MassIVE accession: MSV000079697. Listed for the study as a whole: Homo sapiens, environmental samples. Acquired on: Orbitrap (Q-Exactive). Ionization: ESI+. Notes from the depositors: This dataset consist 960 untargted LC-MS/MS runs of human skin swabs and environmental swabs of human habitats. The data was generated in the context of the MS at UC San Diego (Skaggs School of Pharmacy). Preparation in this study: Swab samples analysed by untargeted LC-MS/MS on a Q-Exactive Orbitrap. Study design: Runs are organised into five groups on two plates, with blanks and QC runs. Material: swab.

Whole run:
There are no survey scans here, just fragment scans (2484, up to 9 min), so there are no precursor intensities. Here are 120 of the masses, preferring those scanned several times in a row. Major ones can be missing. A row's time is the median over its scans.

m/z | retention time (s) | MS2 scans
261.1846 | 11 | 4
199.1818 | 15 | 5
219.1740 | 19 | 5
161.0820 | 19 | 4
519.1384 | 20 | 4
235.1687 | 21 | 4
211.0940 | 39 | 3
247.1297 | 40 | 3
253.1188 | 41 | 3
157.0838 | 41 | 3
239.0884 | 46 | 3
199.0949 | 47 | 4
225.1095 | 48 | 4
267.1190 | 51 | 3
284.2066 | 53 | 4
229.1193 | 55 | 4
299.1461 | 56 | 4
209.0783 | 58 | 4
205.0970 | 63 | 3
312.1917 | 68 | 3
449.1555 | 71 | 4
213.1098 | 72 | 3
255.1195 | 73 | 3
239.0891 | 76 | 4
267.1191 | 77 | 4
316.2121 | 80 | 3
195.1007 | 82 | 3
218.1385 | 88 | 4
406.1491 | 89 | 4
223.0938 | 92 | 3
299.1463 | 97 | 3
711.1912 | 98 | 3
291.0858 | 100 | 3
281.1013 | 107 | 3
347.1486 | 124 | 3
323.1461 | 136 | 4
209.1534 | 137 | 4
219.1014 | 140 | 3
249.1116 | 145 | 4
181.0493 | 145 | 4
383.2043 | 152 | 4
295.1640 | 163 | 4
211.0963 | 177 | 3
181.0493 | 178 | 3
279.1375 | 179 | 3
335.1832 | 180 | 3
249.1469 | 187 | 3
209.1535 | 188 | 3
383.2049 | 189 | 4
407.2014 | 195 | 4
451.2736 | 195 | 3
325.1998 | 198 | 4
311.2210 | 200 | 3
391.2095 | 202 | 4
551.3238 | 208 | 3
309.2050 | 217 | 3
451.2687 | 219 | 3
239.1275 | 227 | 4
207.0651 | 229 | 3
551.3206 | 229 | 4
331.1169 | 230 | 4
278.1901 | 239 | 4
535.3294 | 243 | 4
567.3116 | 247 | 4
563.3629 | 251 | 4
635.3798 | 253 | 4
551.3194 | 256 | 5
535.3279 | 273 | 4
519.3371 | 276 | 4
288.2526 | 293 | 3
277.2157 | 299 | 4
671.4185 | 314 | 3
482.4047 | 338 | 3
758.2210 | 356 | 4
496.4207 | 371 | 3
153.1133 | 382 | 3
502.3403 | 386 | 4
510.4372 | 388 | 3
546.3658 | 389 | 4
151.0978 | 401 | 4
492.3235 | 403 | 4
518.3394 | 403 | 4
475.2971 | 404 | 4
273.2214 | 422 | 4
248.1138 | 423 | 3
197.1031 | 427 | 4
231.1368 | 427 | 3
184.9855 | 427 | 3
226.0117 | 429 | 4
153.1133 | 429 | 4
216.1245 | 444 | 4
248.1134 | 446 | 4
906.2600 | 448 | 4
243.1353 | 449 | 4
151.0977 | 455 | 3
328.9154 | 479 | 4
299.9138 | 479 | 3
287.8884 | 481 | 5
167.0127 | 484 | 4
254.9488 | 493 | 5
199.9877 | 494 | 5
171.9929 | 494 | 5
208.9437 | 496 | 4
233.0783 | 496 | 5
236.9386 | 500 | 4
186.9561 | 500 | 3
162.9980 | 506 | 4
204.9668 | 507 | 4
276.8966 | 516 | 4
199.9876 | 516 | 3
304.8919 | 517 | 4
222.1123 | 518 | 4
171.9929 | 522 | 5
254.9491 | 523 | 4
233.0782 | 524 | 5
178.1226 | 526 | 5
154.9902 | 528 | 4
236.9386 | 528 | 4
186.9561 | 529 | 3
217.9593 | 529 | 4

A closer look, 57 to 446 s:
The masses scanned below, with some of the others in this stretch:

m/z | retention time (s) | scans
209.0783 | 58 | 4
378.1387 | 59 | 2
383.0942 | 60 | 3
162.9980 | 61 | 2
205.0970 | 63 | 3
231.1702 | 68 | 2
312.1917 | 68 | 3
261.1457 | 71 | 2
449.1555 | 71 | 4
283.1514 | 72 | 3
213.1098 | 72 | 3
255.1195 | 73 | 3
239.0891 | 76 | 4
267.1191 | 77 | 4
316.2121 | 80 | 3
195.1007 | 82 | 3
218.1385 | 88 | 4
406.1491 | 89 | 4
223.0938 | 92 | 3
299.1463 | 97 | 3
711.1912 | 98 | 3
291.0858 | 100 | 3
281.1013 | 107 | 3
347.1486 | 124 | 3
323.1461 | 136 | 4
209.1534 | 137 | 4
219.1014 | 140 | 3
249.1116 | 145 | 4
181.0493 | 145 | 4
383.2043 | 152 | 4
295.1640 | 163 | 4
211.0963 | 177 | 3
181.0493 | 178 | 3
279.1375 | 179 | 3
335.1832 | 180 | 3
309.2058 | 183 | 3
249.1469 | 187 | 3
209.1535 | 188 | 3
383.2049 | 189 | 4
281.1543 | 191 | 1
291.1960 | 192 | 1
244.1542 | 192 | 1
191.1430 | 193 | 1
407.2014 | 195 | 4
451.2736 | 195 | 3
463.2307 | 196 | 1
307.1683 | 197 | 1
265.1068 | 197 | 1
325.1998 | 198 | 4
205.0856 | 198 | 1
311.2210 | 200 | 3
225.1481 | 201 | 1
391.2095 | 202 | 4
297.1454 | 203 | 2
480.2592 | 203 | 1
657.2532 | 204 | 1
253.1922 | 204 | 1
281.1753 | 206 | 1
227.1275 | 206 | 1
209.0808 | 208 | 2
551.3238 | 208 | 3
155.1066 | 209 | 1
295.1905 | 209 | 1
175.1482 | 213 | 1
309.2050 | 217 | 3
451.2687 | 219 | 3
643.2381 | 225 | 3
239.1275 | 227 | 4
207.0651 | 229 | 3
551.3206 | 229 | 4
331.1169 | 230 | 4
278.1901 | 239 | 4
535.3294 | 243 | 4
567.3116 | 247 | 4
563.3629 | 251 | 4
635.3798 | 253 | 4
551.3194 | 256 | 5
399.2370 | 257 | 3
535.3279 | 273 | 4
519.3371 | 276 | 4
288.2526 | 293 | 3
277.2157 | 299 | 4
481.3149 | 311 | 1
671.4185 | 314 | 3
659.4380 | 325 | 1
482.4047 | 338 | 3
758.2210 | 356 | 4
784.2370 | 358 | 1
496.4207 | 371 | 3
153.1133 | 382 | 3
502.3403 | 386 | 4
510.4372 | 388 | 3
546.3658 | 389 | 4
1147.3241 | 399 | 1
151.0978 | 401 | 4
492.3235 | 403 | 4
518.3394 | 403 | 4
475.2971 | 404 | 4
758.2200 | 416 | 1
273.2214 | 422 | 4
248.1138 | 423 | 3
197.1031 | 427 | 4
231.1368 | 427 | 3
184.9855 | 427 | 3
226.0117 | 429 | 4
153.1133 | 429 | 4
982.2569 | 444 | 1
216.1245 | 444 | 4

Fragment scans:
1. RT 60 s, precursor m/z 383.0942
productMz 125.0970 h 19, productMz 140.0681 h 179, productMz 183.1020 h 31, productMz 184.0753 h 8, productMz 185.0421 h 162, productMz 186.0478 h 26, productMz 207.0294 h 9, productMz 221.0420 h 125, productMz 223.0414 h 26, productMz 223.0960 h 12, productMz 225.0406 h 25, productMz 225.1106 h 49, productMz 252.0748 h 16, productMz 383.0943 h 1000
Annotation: Ion C15H20NaO10+, likely [M+Na]+ of C15H20O10; structure open. Estimated probability 0.96.
Candidates for C15H20O10 [M+Na]+, with the chance of each:
Glucosyringic acid, COc1cc(C(=O)O)cc(OC)c1OC1OC(CO)C(O)C(O)C1O (0.06)
Benzoic acid + 1O, 2MeO, O-Hex, COc1cc(C(=O)OC2OC(CO)C(O)C(O)C2O)cc(OC)c1O (0.06)
something else (0.88)
Assigned peaks:
183.1020 C10H15O3+
185.0421 C6H10NaO5+
207.0294 C10H7O5+
221.0420 C9H10NaO5+
223.0414 C5H12NaO8+
223.0960 C12H15O4+
383.0943 C15H20NaO10+ precursor

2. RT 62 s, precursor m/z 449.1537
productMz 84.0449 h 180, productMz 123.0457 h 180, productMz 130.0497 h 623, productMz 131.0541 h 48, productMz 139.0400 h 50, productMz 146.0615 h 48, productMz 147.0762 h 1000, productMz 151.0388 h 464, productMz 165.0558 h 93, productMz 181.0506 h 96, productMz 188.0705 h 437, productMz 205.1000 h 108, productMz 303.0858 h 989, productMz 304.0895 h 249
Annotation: Ion C21H25N2O9+, likely [M+H]+ of C21H24N2O9; structure open. Estimated probability 0.87.
Candidates for C21H24N2O9 [M+H]+, with the chance of each:
NC(=O)CCC(NCc1c(O)cc(O)c2c1OC(c1ccc(O)c(O)c1)C(O)C2)C(=O)O (in silico) (0.15)
something else (0.85)
Assigned peaks:
84.0449 C4H6NO+
130.0497 C5H8NO3+
147.0762 C5H11N2O3+
151.0388 C8H7O3+
188.0705 C11H10NO2+
303.0858 C16H15O6+

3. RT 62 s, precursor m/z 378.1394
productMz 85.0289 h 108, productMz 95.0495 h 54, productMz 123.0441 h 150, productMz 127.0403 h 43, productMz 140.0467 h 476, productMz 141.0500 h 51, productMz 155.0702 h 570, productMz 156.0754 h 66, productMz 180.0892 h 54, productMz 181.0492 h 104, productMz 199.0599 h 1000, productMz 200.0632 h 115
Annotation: Elutes with scan 1, and together they fit one molecule, C15H20O10, as [M+Na]+ there and [M+NH4]+ here. Glucosyringic acid, COc1cc(C(=O)O)cc(OC)c1OC1OC(CO)C(O)C(O)C1O or a close isomer (C15H20O10, [M+NH4]+). Estimated probability 0.94.
Candidates for C15H20O10 [M+NH4]+, with the chance of each:
Glucosyringic acid, COc1cc(C(=O)O)cc(OC)c1OC1OC(CO)C(O)C(O)C1O (0.40)
Benzoic acid + 1O, 2MeO, O-Hex, COc1cc(C(=O)OC2OC(CO)C(O)C(O)C2O)cc(OC)c1O (0.12)
something else (0.48)
Assigned peaks:
85.0289 C4H5O2+
95.0495 C6H7O+
123.0441 C7H7O2+
140.0467 C7H8O3+•
155.0702 C8H11O3+
181.0492 C9H9O4+
199.0599 C9H11O5+

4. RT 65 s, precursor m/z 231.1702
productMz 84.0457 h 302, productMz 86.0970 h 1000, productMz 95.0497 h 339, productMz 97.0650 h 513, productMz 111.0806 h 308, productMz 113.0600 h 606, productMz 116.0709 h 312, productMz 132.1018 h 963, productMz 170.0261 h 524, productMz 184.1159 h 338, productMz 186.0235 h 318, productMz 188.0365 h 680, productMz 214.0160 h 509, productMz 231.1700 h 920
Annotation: Ion C11H23N2O3+, likely [M+H]+ of C11H22N2O3; structure open.

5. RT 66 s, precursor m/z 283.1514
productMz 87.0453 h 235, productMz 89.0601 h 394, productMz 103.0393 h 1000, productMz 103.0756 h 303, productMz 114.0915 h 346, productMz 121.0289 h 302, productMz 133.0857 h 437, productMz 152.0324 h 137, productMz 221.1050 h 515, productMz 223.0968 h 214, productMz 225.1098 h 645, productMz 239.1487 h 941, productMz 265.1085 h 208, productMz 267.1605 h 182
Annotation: Low-mass fragments fit 133.0857 C6H13O3+, 114.0915 C6H12NO+, 103.0756 C5H11O2+, 103.0393 C4H7O3+, 89.0601 C4H9O2+.

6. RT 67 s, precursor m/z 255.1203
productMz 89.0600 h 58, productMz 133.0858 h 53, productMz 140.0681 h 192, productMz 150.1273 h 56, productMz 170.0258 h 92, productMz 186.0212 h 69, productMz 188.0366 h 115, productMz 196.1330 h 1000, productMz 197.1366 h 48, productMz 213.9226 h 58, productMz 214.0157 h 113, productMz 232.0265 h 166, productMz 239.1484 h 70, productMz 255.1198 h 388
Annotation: Low-mass fragments fit 150.1273 C10H16N+, 133.0858 C6H13O3+, 89.0600 C4H9O2+.

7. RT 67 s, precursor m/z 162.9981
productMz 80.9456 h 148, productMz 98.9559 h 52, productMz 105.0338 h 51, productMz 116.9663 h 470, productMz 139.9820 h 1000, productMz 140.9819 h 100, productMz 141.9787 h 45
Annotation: Reads as inorganic or metal-containing ion. Estimated probability 0.80.

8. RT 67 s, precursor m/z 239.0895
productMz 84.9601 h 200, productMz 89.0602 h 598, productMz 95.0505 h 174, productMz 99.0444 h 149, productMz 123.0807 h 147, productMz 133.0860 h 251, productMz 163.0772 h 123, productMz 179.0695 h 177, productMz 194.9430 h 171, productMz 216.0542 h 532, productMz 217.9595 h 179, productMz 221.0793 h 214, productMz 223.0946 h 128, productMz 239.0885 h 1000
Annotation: Ion formula probably C10H16NaO5+. A better scan would help confirm this.

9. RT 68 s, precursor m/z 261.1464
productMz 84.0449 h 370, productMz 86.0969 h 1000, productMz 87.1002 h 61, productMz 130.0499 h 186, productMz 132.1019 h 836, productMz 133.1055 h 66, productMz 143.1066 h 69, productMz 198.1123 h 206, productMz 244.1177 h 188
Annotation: Low-mass fragments fit 143.1066 C8H15O2+, 132.1019 C6H14NO2+, 130.0499 C5H8NO3+, 86.0969 C5H12N+, 84.0449 C4H6NO+.

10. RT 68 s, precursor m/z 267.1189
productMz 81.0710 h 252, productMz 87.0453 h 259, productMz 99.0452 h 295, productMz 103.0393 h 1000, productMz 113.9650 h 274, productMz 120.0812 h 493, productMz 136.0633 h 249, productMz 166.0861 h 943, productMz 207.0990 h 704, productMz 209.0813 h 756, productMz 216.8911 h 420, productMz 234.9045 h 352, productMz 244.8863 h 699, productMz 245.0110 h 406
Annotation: Mass differences fit C2H4O2 to 207.0990. Low-mass fragments fit 103.0393 C4H7O3+.

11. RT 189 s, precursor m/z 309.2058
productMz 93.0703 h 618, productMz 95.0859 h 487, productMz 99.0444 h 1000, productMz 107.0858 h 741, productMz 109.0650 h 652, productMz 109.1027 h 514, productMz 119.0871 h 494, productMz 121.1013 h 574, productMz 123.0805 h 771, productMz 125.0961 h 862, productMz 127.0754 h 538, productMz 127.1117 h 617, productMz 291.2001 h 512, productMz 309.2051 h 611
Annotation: Composition C18H29O4+; not identified further. Estimated probability 1.00.
Assigned peaks:
93.0703 C7H9+
95.0859 C7H11+
99.0444 C5H7O2+
107.0858 C8H11+
109.0650 C7H9O+
121.1013 C9H13+
127.0754 C7H11O2+
127.1117 C8H15O+
309.2051 C18H29O4+ precursor

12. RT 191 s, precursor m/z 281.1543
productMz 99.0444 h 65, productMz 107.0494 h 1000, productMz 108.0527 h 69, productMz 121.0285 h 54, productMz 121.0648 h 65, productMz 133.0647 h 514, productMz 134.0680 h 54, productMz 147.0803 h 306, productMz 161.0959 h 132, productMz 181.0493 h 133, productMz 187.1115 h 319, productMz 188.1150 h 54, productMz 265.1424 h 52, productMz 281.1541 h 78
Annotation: Composition C19H21O2+; not identified further. Estimated probability 0.98.
Assigned peaks:
99.0444 C5H7O2+
107.0494 C7H7O+
121.0285 C7H5O2+
121.0648 C8H9O+
133.0647 C9H9O+
147.0803 C10H11O+
161.0959 C11H13O+
187.1115 C13H15O+ (loss of C6H6O)
281.1541 C19H21O2+ precursor

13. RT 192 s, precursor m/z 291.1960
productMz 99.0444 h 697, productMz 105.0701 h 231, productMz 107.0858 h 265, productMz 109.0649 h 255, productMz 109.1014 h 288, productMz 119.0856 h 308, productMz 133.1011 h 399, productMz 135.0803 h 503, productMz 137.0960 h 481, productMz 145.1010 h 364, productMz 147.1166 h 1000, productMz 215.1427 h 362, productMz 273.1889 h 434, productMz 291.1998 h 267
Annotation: Composition C18H27O3+; not identified further. Estimated probability 1.00.
Assigned peaks:
99.0444 C5H7O2+
105.0701 C8H9+
107.0858 C8H11+
109.0649 C7H9O+
109.1014 C8H13+
119.0856 C9H11+
133.1011 C10H13+
135.0803 C9H11O+
137.0960 C9H13O+
145.1010 C11H13+
147.1166 C11H15+
215.1427 C15H19O+ (loss of C3H8O2)

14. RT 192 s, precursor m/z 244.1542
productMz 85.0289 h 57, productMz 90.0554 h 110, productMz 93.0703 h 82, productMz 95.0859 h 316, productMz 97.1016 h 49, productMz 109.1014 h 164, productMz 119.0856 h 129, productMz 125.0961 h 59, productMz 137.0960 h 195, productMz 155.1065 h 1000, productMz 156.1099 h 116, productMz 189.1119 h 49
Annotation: Composition C12H22NO4+; not identified further. Estimated probability 1.00.
Assigned peaks:
85.0289 C4H5O2+
90.0554 C3H8NO2+
93.0703 C7H9+
95.0859 C7H11+
97.1016 C7H13+
109.1014 C8H13+
119.0856 C9H11+
137.0960 C9H13O+
155.1065 C9H15O2+ (loss of C3H7NO2)
189.1119 C9H17O4+ (loss of C3H5N)

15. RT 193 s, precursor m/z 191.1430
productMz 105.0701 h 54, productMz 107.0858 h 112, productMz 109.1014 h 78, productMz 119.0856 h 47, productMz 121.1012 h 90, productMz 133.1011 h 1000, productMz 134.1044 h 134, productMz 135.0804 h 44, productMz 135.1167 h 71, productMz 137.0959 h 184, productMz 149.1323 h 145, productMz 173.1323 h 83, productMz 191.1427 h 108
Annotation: Composition C13H19O+; not identified further. Estimated probability 1.00.
Assigned peaks:
105.0701 C8H9+ (loss of C5H10O)
107.0858 C8H11+ (loss of C5H8O)
109.1014 C8H13+ (loss of C5H6O)
119.0856 C9H11+ (loss of C4H8O)
121.1012 C9H13+ (loss of C4H6O)
133.1011 C10H13+ (loss of C3H6O)
135.0804 C9H11O+ (loss of C4H8)
135.1167 C10H15+ (loss of C3H4O)
137.0959 C9H13O+ (loss of C4H6)
149.1323 C11H17+ (loss of C2H2O)
173.1323 C13H17+ (loss of H2O)
191.1427 C13H19O+ precursor

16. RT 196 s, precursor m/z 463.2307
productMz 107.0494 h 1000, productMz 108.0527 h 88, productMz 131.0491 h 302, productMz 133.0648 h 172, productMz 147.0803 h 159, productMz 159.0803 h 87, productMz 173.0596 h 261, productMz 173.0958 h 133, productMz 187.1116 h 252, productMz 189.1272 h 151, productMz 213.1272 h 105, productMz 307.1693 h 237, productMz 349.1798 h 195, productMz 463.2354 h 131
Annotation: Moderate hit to 2-[1,7-bis(4-hydroxyphenyl)heptan-3-yloxy]-6-(hydroxymethyl)oxane-3,4,5-triol, C(CCc1ccc(O)cc1)CC(CCc1ccc(O)cc1)OC1OC(CO)C(O)C(O)C1O; C25H34O8 as [M+H]+. The formula is firmer than the structure.
Assigned peaks:
107.0494 C7H7O+
131.0491 C9H7O+
133.0648 C9H9O+
147.0803 C10H11O+
159.0803 C11H11O+
173.0596 C11H9O2+
173.0958 C12H13O+
187.1116 C13H15O+
189.1272 C13H17O+
213.1272 C15H17O+
349.1798 C23H25O3+
463.2354 C25H35O8+ precursor

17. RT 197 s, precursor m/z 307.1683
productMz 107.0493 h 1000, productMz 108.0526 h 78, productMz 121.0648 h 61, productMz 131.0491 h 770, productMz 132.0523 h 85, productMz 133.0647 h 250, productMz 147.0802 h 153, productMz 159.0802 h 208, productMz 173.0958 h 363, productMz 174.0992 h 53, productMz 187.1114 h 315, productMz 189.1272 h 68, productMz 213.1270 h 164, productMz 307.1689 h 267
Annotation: Composition C21H23O2+; not identified further. Estimated probability 0.98.
Assigned peaks:
107.0493 C7H7O+
121.0648 C8H9O+
131.0491 C9H7O+
133.0647 C9H9O+
147.0802 C10H11O+
159.0802 C11H11O+
173.0958 C12H13O+
187.1114 C13H15O+
189.1272 C13H17O+
213.1270 C15H17O+ (loss of C6H6O)
307.1689 C21H23O2+ precursor

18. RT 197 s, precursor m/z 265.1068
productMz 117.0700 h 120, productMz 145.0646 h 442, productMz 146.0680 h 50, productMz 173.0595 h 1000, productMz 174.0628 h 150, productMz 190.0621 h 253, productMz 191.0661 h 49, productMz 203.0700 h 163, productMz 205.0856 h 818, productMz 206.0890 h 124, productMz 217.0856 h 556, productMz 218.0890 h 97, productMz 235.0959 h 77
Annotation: Composition C14H17O5+; not identified further. Estimated probability 1.00.
Assigned peaks:
117.0700 C9H9+
145.0646 C10H9O+
173.0595 C11H9O2+ (loss of C3H8O3)
190.0621 C11H10O3+•
203.0700 C12H11O3+ (loss of C2H6O2)
205.0856 C12H13O3+ (loss of C2H4O2)
217.0856 C13H13O3+ (loss of CH4O2)
235.0959 C13H15O4+ (loss of CH2O)

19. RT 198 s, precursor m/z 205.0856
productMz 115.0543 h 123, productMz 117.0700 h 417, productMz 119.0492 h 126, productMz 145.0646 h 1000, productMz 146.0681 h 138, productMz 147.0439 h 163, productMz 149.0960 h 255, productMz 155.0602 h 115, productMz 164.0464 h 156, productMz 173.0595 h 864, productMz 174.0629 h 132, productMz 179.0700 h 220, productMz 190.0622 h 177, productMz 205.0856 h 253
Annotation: Composition C12H13O3+; not identified further. Estimated probability 1.00.
Assigned peaks:
115.0543 C9H7+ (loss of C3H6O3)
117.0700 C9H9+ (loss of C3H4O3)
119.0492 C8H7O+ (loss of C4H6O2)
145.0646 C10H9O+ (loss of C2H4O2)
147.0439 C9H7O2+ (loss of C3H6O)
149.0960 C10H13O+ (loss of C2O2)
164.0464 C9H8O3+•
173.0595 C11H9O2+ (loss of CH4O)
179.0700 C10H11O3+ (loss of C2H2)
190.0622 C11H10O3+•
205.0856 C12H13O3+ precursor

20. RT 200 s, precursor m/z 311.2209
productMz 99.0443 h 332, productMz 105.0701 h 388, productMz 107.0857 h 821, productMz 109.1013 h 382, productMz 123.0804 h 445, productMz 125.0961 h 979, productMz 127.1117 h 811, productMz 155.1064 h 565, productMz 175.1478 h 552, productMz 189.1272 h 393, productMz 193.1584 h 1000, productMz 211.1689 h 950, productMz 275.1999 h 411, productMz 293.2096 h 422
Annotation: Composition C18H31O4+; not identified further. Estimated probability 1.00.
Assigned peaks:
99.0443 C5H7O2+
105.0701 C8H9+
107.0857 C8H11+
109.1013 C8H13+
127.1117 C8H15O+
155.1064 C9H15O2+
175.1478 C13H19+
193.1584 C13H21O+
211.1689 C13H23O2+
275.1999 C18H27O2+ (loss of 2 H2O)

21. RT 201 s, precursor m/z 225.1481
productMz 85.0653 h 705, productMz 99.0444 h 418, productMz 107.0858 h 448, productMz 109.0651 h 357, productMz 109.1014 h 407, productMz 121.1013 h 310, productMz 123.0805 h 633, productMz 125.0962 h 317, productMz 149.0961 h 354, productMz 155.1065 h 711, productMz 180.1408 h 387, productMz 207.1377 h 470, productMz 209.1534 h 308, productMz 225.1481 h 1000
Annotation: Composition C13H21O3+; not identified further. Estimated probability 1.00.
Assigned peaks:
85.0653 C5H9O+
99.0444 C5H7O2+
107.0858 C8H11+
109.0651 C7H9O+
109.1014 C8H13+
121.1013 C9H13+
149.0961 C10H13O+ (loss of C3H8O2)
155.1065 C9H15O2+ (loss of C4H6O)
207.1377 C13H19O2+ (loss of H2O)
225.1481 C13H21O3+ precursor

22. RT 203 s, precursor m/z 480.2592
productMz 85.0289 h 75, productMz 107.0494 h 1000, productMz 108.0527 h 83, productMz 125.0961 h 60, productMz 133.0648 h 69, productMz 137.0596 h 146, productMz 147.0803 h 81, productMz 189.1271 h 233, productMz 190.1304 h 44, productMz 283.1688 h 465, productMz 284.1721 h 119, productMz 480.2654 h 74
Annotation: Formula C25H34O8, ion [M+NH4]+. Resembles 2-[1,7-bis(4-hydroxyphenyl)heptan-3-yloxy]-6-(hydroxymethyl)oxane-3,4,5-triol (OCC1OC(OC(CCCCc2ccc(O)cc2)CCc2ccc(O)cc2)C(O)C(O)C1O) but not peak for peak; possibly an isomer.
Assigned peaks:
85.0289 C4H5O2+
107.0494 C7H7O+
133.0648 C9H9O+
147.0803 C10H11O+
189.1271 C13H17O+
283.1688 C19H23O2+

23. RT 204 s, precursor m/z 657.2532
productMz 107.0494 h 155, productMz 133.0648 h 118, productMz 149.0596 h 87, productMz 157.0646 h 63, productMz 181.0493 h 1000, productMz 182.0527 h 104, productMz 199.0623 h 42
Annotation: Level 3: related to the [M+H]+ ion of a known compound, O=C(CCc1ccc(O)cc1)CC(CCc1ccc(O)cc1)OC1OC(COC(=O)C=Cc2ccc(O)cc2)C(O)C(O)C1O, with +H2O2 (+34.0055 Da). So [M+H]+ of C34H40O13. Likely change: two hydroxyls across a double bond. The link is tentative.
Assigned peaks:
107.0494 C7H7O+
133.0648 C9H9O+
149.0596 C9H9O2+
157.0646 C11H9O+
181.0493 C9H9O4+

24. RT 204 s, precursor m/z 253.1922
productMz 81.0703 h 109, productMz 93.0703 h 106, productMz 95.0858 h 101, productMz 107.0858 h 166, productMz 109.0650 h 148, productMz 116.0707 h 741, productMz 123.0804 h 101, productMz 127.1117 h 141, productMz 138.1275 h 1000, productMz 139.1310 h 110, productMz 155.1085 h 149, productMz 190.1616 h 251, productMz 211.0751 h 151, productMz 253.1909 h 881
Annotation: Ion formula probably C14H25N2O2+. Estimated probability 0.66.
Assigned peaks:
81.0703 C6H9+
93.0703 C7H9+
95.0858 C7H11+
107.0858 C8H11+
109.0650 C7H9O+
116.0707 C5H10NO2+
127.1117 C8H15O+
138.1275 C9H16N+
253.1909 C14H25N2O2+ precursor

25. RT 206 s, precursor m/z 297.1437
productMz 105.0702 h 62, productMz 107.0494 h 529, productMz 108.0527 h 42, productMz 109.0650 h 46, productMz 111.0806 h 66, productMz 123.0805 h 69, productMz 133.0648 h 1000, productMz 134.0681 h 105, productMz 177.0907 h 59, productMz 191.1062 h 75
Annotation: Level 4: C14H20N2O5 | [M+H]+.
Assigned peaks:
105.0702 C8H9+
107.0494 C7H7O+
109.0650 C7H9O+
111.0806 C7H11O+
133.0648 C9H9O+
177.0907 C11H13O2+
191.1062 C12H15O2+

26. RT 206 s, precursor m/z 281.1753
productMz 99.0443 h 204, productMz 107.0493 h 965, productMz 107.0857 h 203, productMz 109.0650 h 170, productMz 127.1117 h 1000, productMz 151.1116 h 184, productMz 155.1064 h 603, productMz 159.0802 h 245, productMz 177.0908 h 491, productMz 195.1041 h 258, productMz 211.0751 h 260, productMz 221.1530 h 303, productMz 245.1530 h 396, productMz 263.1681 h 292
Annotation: Ion C16H25O4+, likely [M+H]+ of C16H24O4; structure open. Estimated probability 0.94.
Assigned peaks:
99.0443 C5H7O2+
107.0493 C7H7O+
107.0857 C8H11+
109.0650 C7H9O+
127.1117 C8H15O+
151.1116 C10H15O+
155.1064 C9H15O2+
177.0908 C11H13O2+
221.1530 C14H21O2+ (loss of C2H4O2)
245.1530 C16H21O2+ (loss of 2 H2O)

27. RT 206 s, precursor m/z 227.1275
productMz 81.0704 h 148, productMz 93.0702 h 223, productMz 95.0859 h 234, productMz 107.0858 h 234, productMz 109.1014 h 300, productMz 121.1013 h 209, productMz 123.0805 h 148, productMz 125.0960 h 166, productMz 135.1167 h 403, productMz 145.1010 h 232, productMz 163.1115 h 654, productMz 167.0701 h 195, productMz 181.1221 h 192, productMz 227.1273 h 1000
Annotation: Composition C12H19O4+; not identified further. Estimated probability 1.00.
Assigned peaks:
81.0704 C6H9+
93.0702 C7H9+
95.0859 C7H11+
107.0858 C8H11+
109.1014 C8H13+
121.1013 C9H13+
135.1167 C10H15+ (loss of C2H4O4)
145.1010 C11H13+
163.1115 C11H15O+ (loss of CH2O2 + H2O)
167.0701 C9H11O3+ (loss of C3H8O)
181.1221 C11H17O2+ (loss of CH2O2)
227.1273 C12H19O4+ precursor

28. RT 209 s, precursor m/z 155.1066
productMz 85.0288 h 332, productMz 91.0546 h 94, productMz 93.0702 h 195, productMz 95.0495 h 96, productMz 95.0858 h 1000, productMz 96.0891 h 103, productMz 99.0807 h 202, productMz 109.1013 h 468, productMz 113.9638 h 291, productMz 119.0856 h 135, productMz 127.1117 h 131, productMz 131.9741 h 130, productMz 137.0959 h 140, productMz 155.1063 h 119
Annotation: Composition C9H15O2+; not identified further. Estimated probability 1.00.
Assigned peaks:
85.0288 C4H5O2+ (loss of C5H10)
91.0546 C7H7+
93.0702 C7H9+ (loss of C2H6O2)
95.0495 C6H7O+ (loss of C3H8O)
95.0858 C7H11+ (loss of C2H4O2)
99.0807 C6H11O+ (loss of C3H4O)
109.1013 C8H13+ (loss of CH2O2)
119.0856 C9H11+ (loss of 2 H2O)
127.1117 C8H15O+ (loss of CO)
137.0959 C9H13O+ (loss of H2O)
155.1063 C9H15O2+ precursor

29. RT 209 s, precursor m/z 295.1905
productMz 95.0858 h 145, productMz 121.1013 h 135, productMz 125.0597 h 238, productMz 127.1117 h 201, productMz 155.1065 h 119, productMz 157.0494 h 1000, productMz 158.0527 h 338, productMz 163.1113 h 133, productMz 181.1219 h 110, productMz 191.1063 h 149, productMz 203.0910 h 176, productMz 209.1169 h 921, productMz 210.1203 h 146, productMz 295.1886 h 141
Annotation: Composition C17H27O4+; not identified further. Estimated probability 0.99.
Assigned peaks:
95.0858 C7H11+
121.1013 C9H13+
125.0597 C7H9O2+
127.1117 C8H15O+
155.1065 C9H15O2+
157.0494 C7H9O4+
163.1113 C11H15O+
181.1219 C11H17O2+
191.1063 C12H15O2+
209.1169 C12H17O3+ (loss of C5H10O)
295.1886 C17H27O4+ precursor

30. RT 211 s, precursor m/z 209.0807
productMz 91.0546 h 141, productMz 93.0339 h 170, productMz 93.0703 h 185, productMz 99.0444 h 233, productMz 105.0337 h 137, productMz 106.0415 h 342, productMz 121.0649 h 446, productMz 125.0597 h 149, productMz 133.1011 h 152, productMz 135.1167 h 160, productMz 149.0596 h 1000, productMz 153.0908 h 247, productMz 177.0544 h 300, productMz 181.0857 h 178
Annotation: Composition C11H13O4+; not identified further. Estimated probability 1.00.
Assigned peaks:
91.0546 C7H7+
93.0339 C6H5O+
93.0703 C7H9+
99.0444 C5H7O2+
105.0337 C7H5O+
106.0415 C7H6O+•
121.0649 C8H9O+ (loss of C3H4O3)
125.0597 C7H9O2+ (loss of C4H4O2)
149.0596 C9H9O2+ (loss of C2H4O2)
153.0908 C9H13O2+ (loss of C2O2)
177.0544 C10H9O3+ (loss of CH4O)
181.0857 C10H13O3+ (loss of CO)

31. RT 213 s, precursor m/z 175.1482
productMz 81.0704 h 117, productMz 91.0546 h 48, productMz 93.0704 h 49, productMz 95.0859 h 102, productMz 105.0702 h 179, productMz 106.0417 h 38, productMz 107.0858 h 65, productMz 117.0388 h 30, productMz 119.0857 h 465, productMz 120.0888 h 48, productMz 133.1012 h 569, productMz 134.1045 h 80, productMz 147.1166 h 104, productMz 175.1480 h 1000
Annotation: Composition C13H19+; not identified further. Estimated probability 1.00.
Candidates for C13H20O [M+H-H2O]+, with the chance of each:
2,5,5-trimethyl-1,3,6,7-tetrahydronaphthalen-2-ol, CC1(O)CC=C2C(=CCCC2(C)C)C1 (0.12)
CC1=CC2=CC(O)CC(C)(C)C2CC1 (in silico) (0.03)
something else (0.85)
Assigned peaks:
81.0704 C6H9+ (loss of C7H10)
91.0546 C7H7+ (loss of C6H12)
93.0704 C7H9+ (loss of C6H10)
95.0859 C7H11+ (loss of C6H8)
105.0702 C8H9+ (loss of C5H10)
107.0858 C8H11+ (loss of C5H8)
119.0857 C9H11+ (loss of C4H8)
133.1012 C10H13+ (loss of C3H6)
147.1166 C11H15+ (loss of C2H4)
175.1480 C13H19+ precursor

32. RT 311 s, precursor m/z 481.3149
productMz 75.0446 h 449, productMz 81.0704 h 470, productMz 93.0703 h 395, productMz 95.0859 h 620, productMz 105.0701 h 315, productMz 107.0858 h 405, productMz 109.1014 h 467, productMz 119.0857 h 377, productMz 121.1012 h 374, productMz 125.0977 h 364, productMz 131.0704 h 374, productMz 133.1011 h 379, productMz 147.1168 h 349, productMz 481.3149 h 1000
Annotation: Candidate ion formulas, none certain: C27H45O7+, score 0.84. Under C27H45O7+: fragments: 147.1168 C11H15+, 133.1011 C10H13+, 131.0704 C6H11O3+, 121.1012 C9H13+, 119.0857 C9H11+, 109.1014 C8H13+, 107.0858 C8H11+, 105.0701 C8H9+, 95.0859 C7H11+, 93.0703 C7H9+, 81.0704 C6H9+, 75.0446 C3H7O2+. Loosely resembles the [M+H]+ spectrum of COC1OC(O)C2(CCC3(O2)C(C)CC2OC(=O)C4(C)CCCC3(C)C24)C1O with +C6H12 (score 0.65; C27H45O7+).

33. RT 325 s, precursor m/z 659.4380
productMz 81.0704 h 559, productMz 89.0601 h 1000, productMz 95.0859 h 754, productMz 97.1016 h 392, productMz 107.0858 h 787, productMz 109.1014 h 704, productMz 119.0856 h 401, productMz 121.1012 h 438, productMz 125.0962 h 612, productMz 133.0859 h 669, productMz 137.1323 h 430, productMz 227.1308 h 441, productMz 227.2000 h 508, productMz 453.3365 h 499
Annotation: Low-mass fragments fit 137.1323 C10H17+, 133.0859 C6H13O3+, 121.1012 C9H13+, 119.0856 C9H11+, 109.1014 C8H13+, 107.0858 C8H11+, 97.1016 C7H13+, 95.0859 C7H11+, 89.0601 C4H9O2+, 81.0704 C6H9+.

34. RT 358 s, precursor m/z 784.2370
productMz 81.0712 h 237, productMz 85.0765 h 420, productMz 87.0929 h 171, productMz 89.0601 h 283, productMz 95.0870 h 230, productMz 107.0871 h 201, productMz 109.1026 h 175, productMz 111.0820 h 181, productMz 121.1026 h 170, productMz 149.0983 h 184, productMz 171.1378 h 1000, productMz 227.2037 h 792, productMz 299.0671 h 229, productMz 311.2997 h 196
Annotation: Low-mass fragments fit 171.1378 C10H19O2+, 89.0601 C4H9O2+, 85.0765 C4H9N2+.

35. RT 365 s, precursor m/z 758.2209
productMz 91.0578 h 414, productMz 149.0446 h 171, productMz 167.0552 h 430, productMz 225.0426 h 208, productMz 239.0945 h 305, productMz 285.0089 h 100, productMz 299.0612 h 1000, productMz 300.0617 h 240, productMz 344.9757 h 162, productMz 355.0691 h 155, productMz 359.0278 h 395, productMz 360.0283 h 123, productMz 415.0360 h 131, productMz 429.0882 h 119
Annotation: Reads as siloxane background ion. Estimated probability 0.95.

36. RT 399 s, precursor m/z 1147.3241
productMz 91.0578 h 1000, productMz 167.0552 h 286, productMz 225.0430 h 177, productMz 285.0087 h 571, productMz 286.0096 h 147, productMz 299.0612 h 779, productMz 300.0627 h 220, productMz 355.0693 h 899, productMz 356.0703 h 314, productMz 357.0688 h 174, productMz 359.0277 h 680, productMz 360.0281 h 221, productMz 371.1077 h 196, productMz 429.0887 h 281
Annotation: Reads as siloxane background ion. Estimated probability 0.95.

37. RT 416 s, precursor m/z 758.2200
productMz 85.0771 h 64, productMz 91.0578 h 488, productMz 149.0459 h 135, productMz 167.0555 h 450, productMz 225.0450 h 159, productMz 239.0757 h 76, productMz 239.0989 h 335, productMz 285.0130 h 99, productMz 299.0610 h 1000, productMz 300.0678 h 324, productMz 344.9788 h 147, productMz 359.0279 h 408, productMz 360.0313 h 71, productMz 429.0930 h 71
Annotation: Reads as siloxane background ion. Estimated probability 0.95.

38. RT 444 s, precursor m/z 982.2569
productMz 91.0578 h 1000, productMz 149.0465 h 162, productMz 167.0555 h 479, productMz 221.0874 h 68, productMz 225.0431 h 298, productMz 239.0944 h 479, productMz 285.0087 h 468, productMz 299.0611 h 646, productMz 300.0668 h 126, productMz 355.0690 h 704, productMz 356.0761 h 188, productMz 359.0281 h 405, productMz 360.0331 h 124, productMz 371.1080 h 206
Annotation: Reads as siloxane background ion. Estimated probability 0.95.

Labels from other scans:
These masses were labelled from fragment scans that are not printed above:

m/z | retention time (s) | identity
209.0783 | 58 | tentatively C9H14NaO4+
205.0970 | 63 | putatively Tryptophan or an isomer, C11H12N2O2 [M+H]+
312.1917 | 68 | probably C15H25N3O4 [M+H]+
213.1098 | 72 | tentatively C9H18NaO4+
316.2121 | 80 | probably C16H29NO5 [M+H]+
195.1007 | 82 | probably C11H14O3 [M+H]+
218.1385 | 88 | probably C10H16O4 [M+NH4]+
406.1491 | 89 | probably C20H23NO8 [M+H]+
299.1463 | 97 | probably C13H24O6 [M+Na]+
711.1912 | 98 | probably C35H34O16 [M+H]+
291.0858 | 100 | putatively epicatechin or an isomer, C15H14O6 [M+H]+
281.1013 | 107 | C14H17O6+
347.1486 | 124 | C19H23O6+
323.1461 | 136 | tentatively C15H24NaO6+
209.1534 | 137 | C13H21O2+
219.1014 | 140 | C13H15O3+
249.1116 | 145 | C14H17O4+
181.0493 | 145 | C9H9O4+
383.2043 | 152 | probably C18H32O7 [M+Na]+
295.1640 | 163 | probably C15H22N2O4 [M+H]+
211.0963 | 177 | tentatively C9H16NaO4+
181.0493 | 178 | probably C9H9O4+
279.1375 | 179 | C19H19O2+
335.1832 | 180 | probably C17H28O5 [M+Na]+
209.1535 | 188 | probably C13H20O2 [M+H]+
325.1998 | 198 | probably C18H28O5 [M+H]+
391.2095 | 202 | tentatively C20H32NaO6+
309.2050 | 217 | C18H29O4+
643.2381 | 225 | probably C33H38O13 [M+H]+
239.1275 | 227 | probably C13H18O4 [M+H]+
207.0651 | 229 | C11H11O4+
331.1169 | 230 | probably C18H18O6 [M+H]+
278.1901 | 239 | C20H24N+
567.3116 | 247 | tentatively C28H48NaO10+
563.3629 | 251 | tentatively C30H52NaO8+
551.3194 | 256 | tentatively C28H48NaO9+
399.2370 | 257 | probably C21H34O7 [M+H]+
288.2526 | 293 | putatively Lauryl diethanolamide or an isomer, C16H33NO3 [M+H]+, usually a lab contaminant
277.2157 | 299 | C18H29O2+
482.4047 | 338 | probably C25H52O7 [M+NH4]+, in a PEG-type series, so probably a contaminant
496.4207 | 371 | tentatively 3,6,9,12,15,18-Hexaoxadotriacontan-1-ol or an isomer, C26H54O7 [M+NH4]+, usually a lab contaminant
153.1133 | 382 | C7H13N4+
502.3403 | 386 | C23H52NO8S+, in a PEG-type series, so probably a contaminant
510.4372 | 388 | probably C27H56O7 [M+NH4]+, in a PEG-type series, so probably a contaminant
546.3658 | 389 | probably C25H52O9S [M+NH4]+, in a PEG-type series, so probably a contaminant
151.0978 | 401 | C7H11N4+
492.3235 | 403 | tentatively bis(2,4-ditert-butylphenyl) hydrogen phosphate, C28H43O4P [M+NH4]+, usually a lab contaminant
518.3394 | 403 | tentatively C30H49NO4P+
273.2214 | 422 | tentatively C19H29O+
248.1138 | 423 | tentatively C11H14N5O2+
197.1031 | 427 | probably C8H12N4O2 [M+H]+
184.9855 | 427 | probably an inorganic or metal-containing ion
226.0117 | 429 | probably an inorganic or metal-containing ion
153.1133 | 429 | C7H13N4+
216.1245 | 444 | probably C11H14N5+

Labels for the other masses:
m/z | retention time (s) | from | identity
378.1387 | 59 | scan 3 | Glucosyringic acid or an isomer, C15H20O10 [M+NH4]+
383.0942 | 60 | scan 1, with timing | probably [M+Na]+ of the molecule that gives 378.1387 (Glucosyringic acid or an isomer)
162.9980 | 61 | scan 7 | probably an inorganic or metal-containing ion
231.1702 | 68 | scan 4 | probably C11H22N2O3 [M+H]+
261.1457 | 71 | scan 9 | unassigned
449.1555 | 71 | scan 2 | probably C21H24N2O9 [M+H]+
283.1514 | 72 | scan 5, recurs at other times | unassigned (perhaps background, or a peak's tail)
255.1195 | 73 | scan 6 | unassigned
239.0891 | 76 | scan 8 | tentatively C10H16NaO5+
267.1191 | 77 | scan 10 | unassigned
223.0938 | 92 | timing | probably [M+Na]+ of the molecule that gives 218.1385 (C10H16O4)
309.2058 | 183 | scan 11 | C18H29O4+
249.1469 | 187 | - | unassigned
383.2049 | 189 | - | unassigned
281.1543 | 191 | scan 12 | C19H21O2+
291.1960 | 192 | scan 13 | C18H27O3+
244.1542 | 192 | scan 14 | C12H22NO4+
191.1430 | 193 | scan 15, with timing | probably [M+H-H2O]+ of the molecule that gives 209.1535 (C13H20O2)
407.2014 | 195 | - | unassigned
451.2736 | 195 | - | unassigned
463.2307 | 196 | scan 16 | tentatively 2-[1,7-bis(4-hydroxyphenyl)heptan-3-yloxy]-6-(hydroxymethyl)oxane-3,4,5-triol or an isomer, C25H34O8 [M+H]+
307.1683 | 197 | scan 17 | C21H23O2+
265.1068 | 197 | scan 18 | C14H17O5+
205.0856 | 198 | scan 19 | C12H13O3+
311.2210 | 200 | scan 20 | C18H31O4+
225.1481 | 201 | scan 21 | C13H21O3+
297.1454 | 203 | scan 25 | probably C14H20N2O5 [M+H]+
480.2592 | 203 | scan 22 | tentatively 2-[1,7-bis(4-hydroxyphenyl)heptan-3-yloxy]-6-(hydroxymethyl)oxane-3,4,5-triol or an isomer, C25H34O8 [M+NH4]+
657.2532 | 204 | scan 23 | probably C34H40O13 [M+H]+
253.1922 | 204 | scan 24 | tentatively C14H25N2O2+
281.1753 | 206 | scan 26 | probably C16H24O4 [M+H]+
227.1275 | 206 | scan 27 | C12H19O4+
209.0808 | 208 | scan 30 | C11H13O4+
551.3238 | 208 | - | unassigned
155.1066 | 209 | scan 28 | C9H15O2+
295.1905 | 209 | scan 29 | C17H27O4+
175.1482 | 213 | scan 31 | C13H19+
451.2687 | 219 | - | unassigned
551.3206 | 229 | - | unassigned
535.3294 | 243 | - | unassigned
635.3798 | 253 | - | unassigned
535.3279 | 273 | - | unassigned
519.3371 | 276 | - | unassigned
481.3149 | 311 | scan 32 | unassigned
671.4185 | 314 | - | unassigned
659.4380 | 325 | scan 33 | unassigned
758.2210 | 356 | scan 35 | probably a siloxane background ion
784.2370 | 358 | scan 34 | unassigned
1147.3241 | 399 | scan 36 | probably a siloxane background ion
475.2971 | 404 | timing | probably [M+H]+ of the molecule that gives 492.3235 (C28H43O4P), usually a lab contaminant
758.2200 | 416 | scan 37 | probably a siloxane background ion
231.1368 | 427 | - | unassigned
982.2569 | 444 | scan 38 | probably a siloxane background ion

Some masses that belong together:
- At 59 s, 2 masses probably come from one molecule, Glucosyringic acid or an isomer (C15H20O10): 378.1387 [M+NH4]+ and 383.0942 [M+Na]+.
- At 88 s, 2 masses probably come from one molecule, C10H16O4: 218.1385 [M+NH4]+ and 223.0938 [M+Na]+.
- At 188 s, 2 masses probably come from one molecule, C13H20O2: 209.1535 [M+H]+ and 191.1430 [M+H-H2O]+.
- At 403 s, 2 masses probably come from one molecule, tentatively bis(2,4-ditert-butylphenyl) hydrogen phosphate (C28H43O4P), usually a lab contaminant: 492.3235 [M+NH4]+ and 475.2971 [M+H]+.